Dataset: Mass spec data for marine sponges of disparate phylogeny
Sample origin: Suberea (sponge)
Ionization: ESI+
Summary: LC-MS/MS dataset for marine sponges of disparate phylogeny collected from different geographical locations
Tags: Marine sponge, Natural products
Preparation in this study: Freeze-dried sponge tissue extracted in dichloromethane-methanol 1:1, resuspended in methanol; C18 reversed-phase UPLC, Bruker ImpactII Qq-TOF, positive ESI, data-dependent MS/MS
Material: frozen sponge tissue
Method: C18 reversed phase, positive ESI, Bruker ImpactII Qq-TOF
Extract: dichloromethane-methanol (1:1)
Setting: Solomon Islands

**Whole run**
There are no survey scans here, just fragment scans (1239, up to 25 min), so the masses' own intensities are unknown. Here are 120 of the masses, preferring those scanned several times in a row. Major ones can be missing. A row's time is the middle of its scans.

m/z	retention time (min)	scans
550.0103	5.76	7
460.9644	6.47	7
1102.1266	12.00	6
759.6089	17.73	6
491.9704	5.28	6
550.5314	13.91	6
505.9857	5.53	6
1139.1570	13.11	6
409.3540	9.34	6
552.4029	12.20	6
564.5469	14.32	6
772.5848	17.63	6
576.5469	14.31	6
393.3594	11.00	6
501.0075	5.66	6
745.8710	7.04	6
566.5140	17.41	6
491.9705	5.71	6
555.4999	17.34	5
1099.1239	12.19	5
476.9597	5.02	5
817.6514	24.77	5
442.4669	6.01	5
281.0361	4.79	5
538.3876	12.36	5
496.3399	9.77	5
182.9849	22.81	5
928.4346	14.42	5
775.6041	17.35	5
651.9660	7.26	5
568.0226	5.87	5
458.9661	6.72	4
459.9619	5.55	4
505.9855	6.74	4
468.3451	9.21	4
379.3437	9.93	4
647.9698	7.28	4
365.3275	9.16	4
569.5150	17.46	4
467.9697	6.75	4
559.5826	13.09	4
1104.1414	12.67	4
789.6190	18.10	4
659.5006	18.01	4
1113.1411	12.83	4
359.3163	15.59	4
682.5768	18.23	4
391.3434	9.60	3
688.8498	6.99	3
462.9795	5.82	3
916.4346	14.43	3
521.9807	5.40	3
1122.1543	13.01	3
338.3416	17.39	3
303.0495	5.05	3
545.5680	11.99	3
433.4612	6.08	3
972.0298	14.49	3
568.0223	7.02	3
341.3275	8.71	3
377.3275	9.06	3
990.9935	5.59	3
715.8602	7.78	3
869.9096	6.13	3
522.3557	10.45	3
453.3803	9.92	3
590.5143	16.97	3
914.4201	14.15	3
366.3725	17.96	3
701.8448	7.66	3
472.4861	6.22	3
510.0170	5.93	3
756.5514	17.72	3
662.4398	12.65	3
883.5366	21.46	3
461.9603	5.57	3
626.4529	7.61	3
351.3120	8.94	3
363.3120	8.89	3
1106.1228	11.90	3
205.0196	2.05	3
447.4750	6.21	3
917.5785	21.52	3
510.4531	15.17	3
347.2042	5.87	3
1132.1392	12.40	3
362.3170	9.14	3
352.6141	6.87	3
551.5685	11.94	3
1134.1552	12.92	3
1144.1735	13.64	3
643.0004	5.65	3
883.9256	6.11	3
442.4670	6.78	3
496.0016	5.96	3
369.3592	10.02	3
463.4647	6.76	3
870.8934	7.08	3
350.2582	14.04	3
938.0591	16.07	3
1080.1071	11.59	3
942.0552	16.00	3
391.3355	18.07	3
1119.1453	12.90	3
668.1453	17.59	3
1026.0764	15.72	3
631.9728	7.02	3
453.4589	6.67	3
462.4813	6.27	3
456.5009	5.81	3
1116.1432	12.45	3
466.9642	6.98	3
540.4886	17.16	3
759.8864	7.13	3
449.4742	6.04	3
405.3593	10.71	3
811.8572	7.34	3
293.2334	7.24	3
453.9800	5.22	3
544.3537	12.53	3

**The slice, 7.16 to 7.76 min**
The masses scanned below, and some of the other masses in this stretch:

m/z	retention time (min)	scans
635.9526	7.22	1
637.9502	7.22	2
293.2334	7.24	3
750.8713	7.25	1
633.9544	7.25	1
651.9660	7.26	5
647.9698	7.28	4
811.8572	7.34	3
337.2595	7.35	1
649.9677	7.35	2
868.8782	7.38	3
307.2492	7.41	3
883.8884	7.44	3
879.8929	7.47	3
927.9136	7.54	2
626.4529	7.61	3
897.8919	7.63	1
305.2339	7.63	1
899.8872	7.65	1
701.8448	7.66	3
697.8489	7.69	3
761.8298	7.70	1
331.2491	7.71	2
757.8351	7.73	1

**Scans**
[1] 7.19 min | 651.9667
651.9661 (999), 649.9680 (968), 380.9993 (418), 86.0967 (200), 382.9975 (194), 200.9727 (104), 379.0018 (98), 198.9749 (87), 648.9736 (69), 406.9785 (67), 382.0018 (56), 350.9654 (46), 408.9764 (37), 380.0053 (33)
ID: Ion formula probably C22H29Br3N3O5+. Another ion of the same compound would help confirm this.

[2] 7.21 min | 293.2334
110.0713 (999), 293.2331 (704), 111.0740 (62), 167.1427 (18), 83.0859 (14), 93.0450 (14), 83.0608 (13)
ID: Ion C16H29N4O+, likely [M+H]+ of C16H28N4O; structure open.
Peak assignments: m/z 110.0713 C5H8N3+; m/z 293.2331 precursor

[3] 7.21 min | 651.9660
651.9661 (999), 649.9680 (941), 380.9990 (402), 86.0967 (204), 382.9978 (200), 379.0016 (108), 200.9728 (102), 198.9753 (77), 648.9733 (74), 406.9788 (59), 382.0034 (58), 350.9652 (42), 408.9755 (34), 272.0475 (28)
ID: Ion formula probably C22H29Br3N3O5+. Another ion of the same compound would help confirm this.

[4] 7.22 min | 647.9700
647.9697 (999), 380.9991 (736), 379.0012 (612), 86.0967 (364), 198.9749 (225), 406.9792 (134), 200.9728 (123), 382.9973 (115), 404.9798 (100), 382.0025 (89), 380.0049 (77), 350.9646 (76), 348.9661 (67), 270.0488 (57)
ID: Ion formula probably C23H29Br3N3O4+.

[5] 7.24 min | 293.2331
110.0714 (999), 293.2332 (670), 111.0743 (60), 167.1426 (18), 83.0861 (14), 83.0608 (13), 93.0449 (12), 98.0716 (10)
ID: Ion C16H29N4O+, likely [M+H]+ of C16H28N4O; structure open.
Peak assignments: m/z 110.0714 C5H8N3+; m/z 293.2332 precursor

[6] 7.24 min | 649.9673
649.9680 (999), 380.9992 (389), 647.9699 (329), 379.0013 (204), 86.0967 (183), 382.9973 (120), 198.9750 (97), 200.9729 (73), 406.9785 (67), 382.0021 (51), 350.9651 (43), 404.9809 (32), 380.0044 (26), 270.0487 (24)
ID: Ion formula probably C23H29Br3N3O4+. The selected precursor is its M+2 isotope peak.

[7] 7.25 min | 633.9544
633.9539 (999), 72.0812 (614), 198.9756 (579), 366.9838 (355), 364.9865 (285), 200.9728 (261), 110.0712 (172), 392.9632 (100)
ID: Tentatively CNCCCOc1c(Br)cc(CCNC(=O)C(Cc2ccc(OC)c(Br)c2)=NO)cc1Br (C22H26Br3N3O4, [M+H]+).
Candidates for C22H26Br3N3O4 [M+H]+, with the chance of each: 0.52 CNCCCOc1c(Br)cc(CCNC(=O)C(Cc2ccc(OC)c(Br)c2)=NO)cc1Br; 0.48 none of these
Peak assignments: m/z 72.0812 C4H10N+; m/z 110.0712 C5H8N3+; m/z 198.9756 C8H8BrO+; m/z 364.9865 C12H19Br2N2O+; m/z 633.9539 precursor

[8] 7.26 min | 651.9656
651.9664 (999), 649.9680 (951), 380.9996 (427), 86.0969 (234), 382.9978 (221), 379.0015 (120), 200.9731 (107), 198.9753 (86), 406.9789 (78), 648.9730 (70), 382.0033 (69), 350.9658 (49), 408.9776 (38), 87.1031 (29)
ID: Ion formula probably C22H29Br3N3O5+. Another ion of the same compound would help confirm this.

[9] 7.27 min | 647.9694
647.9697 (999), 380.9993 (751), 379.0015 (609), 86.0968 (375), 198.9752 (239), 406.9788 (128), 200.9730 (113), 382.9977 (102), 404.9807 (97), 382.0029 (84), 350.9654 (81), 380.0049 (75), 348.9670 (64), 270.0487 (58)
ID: Ion formula probably C23H29Br3N3O4+.
Peak assignments: m/z 86.0968 C5H12N+; m/z 198.9752 C8H8BrO+; m/z 270.0487 C12H17BrNO+; m/z 379.0015 C13H21Br2N2O+; m/z 382.9977 C12H21Br2N2O2+; m/z 404.9807 C14H19Br2N2O2+; m/z 647.9697 precursor

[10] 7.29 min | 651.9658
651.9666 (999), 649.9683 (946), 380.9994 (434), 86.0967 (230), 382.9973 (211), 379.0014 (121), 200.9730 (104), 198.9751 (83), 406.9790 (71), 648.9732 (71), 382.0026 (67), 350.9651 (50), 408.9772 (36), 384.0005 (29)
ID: Ion formula probably C22H29Br3N3O5+. Another ion of the same compound would help confirm this.

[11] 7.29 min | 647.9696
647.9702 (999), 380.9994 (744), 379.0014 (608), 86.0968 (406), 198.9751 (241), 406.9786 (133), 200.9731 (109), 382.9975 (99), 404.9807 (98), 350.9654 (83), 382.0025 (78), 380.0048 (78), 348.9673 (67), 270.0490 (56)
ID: Ion formula probably C23H29Br3N3O4+.
Peak assignments: m/z 86.0968 C5H12N+; m/z 198.9751 C8H8BrO+; m/z 270.0490 C12H17BrNO+; m/z 379.0014 C13H21Br2N2O+; m/z 382.9975 C12H21Br2N2O2+; m/z 404.9807 C14H19Br2N2O2+; m/z 647.9702 precursor

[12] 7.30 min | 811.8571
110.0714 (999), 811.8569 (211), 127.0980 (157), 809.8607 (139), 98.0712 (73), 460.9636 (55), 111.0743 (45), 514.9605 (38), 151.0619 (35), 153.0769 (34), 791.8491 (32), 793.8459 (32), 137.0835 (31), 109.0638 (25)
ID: Low-mass fragments fit 127.0980 C5H11N4+, 110.0714 C5H8N3+, 98.0712 C4H8N3+. Possible markers: 110.0714 (histidine immonium).

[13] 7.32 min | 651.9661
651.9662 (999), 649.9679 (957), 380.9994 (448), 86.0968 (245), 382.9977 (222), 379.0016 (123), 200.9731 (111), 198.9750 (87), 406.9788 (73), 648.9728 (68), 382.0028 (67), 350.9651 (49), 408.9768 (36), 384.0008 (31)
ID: Ion formula probably C22H29Br3N3O5+. Another ion of the same compound would help confirm this.

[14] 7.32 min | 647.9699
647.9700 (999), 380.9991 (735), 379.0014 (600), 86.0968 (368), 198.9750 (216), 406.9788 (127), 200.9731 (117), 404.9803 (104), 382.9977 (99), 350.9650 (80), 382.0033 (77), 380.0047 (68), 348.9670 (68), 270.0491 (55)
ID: Ion formula probably C23H29Br3N3O4+.
Peak assignments: m/z 86.0968 C5H12N+; m/z 270.0491 C12H17BrNO+; m/z 379.0014 C13H21Br2N2O+; m/z 382.9977 C12H21Br2N2O2+; m/z 404.9803 C14H19Br2N2O2+; m/z 647.9700 precursor

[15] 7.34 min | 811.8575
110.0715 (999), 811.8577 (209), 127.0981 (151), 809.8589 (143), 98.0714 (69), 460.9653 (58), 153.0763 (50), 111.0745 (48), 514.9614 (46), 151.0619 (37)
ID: Low-mass fragments fit 127.0981 C5H11N4+, 110.0715 C5H8N3+, 98.0714 C4H8N3+. Possible markers: 110.0715 (histidine immonium).

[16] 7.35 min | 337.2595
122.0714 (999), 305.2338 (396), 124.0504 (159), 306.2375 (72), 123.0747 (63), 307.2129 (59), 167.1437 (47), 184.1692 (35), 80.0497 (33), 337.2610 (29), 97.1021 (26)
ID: Ion formula probably C18H33N4O2+.
Peak assignments: m/z 122.0714 C6H8N3+; m/z 124.0504 C5H6N3O+; m/z 167.1437 C11H19O+; m/z 305.2338 C17H29N4O+ loss of CH4O; m/z 307.2129 C16H27N4O2+ loss of C2H6; m/z 337.2610 precursor

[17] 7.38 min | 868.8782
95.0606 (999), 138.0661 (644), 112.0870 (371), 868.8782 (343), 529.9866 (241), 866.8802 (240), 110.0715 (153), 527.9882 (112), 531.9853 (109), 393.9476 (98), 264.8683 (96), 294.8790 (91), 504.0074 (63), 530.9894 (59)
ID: Low-mass fragments fit 138.0661 C6H8N3O+, 112.0870 C5H10N3+, 110.0715 C5H8N3+, 95.0606 C5H7N2+. Possible markers: 110.0715 (histidine immonium).

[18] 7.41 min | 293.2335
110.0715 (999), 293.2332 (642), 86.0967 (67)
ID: Ion C16H29N4O+, likely [M+H]+ of C16H28N4O; structure open. This scan alone may not settle the call.
Peak assignments: m/z 86.0967 C5H12N+; m/z 110.0715 C5H8N3+; m/z 293.2332 precursor

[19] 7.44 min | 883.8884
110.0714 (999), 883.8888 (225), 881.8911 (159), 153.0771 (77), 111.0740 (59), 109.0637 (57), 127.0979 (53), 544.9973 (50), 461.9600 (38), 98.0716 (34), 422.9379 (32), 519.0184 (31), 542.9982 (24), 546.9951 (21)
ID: Low-mass fragments fit 127.0979 C5H11N4+, 110.0714 C5H8N3+. Possible markers: 110.0714 (histidine immonium).

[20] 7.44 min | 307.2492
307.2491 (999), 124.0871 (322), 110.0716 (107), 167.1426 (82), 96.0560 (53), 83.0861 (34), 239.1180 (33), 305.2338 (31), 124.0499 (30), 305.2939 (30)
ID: Ion formula probably C17H31N4O+.
Candidates for C17H30N4O [M+H]+, with the chance of each: 0.07 CCCCCCCCC=CC(=O)NCCCc1cnc(N)[nH]1 (in silico); 0.03 CCCCCCCC(C)=CC(=O)NCCCc1cnc(N)[nH]1 (in silico); 0.90 none of these
Peak assignments: m/z 83.0861 C6H11+; m/z 96.0560 C4H6N3+; m/z 110.0716 C5H8N3+; m/z 124.0871 C6H10N3+; m/z 307.2491 precursor

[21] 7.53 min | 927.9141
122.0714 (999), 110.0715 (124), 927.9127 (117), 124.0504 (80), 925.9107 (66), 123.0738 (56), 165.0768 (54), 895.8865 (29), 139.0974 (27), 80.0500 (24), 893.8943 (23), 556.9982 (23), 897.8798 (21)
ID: Low-mass fragments fit 124.0504 C5H6N3O+, 122.0714 C6H8N3+, 110.0715 C5H8N3+.

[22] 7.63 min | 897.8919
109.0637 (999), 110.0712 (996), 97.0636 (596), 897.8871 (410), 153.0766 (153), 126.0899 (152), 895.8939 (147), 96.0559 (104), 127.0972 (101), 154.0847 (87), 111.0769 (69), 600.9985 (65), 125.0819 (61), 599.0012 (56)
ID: Low-mass fragments fit 125.0819 C5H9N4+, 110.0712 C5H8N3+, 96.0559 C4H6N3+. Possible markers: 110.0712 (histidine immonium).

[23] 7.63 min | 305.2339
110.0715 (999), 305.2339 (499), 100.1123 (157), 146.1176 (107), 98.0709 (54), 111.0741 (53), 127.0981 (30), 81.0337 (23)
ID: Ranked ion formulas (unconfirmed): C17H29N4O+, score 0.44. Low-mass fragments fit 110.0715 C5H8N3+, 100.1123 C6H14N+, 98.0709 C4H8N3+. Possible markers: 110.0715 (histidine immonium).

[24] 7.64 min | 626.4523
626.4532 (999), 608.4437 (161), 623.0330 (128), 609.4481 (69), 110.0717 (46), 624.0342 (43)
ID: Ion formula probably C37H60N3O5+. This scan alone may not settle the call.

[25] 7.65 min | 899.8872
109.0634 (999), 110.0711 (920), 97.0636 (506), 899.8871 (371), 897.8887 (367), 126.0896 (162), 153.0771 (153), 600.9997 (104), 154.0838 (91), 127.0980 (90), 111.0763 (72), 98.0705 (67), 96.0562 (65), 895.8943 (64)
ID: Low-mass fragments fit 127.0980 C5H11N4+, 110.0711 C5H8N3+, 96.0562 C4H6N3+. Possible markers: 110.0711 (histidine immonium).

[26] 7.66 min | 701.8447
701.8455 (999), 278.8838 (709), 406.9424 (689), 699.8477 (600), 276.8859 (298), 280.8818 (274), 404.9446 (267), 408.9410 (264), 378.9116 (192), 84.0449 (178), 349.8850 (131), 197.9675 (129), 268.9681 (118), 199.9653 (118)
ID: Low-mass fragments fit 84.0449 C4H6NO+. Possible markers: 84.0449 (glutamate or glutamine fragment).

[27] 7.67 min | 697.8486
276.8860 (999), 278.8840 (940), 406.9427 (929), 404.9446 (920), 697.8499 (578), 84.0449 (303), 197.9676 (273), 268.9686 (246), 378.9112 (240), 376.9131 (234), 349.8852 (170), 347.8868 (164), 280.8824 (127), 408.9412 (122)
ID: Reads as inorganic or metal-containing ion.

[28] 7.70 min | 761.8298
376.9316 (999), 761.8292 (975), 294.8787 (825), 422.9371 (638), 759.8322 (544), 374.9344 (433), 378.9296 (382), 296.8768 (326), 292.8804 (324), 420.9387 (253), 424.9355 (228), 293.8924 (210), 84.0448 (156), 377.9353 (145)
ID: Low-mass fragments fit 84.0448 C4H6NO+. Possible markers: 84.0448 (glutamate or glutamine fragment).

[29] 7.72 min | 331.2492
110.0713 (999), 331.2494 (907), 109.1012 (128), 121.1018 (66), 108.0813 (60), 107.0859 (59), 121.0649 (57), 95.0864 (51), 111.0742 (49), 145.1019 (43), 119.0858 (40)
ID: Ranked ion formulas (unconfirmed): C19H31N4O+, score 0.81. The first would be C19H30N4O as [M+H]+. Under C19H31N4O+: fragment formulas: 145.1019 C11H13+, 121.1018 C9H13+, 121.0649 C8H9O+, 119.0858 C9H11+, 110.0713 C5H8N3+, 109.1012 C8H13+, 108.0813 C7H10N+, 107.0859 C8H11+, 95.0864 C7H11+.

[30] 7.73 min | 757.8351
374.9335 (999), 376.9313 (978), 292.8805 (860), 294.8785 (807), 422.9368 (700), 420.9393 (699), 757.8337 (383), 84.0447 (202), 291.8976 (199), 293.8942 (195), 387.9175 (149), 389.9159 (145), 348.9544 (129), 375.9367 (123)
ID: Low-mass fragments fit 84.0447 C4H6NO+. Possible markers: 84.0447 (glutamate or glutamine fragment).

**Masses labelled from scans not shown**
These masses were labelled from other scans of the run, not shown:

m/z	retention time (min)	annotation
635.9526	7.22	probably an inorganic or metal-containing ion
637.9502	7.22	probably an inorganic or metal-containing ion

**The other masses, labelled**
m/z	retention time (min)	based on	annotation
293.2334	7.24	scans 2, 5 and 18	probably C16H28N4O [M+H]+
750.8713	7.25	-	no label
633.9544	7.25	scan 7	tentatively CNCCCOc1c(Br)cc(CCNC(=O)C(Cc2ccc(OC)c(Br)c2)=NO)cc1Br, C22H26Br3N3O4 [M+H]+
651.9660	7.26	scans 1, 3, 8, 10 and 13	tentatively C22H29Br3N3O5+
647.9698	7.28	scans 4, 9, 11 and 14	tentatively C23H29Br3N3O4+
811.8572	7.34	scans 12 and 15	no label
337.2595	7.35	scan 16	tentatively C18H33N4O2+
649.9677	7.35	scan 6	perhaps an isotope peak of C23H29Br3N3O4+
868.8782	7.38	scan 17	no label
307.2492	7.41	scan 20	tentatively C17H31N4O+
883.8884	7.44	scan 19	no label
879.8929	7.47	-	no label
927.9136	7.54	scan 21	no label
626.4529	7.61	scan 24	tentatively C37H60N3O5+
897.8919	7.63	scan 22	no label
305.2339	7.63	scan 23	no label
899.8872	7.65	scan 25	no label
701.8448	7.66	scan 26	no label
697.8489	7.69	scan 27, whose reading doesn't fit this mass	no label
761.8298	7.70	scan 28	no label
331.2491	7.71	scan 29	no label
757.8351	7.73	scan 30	no label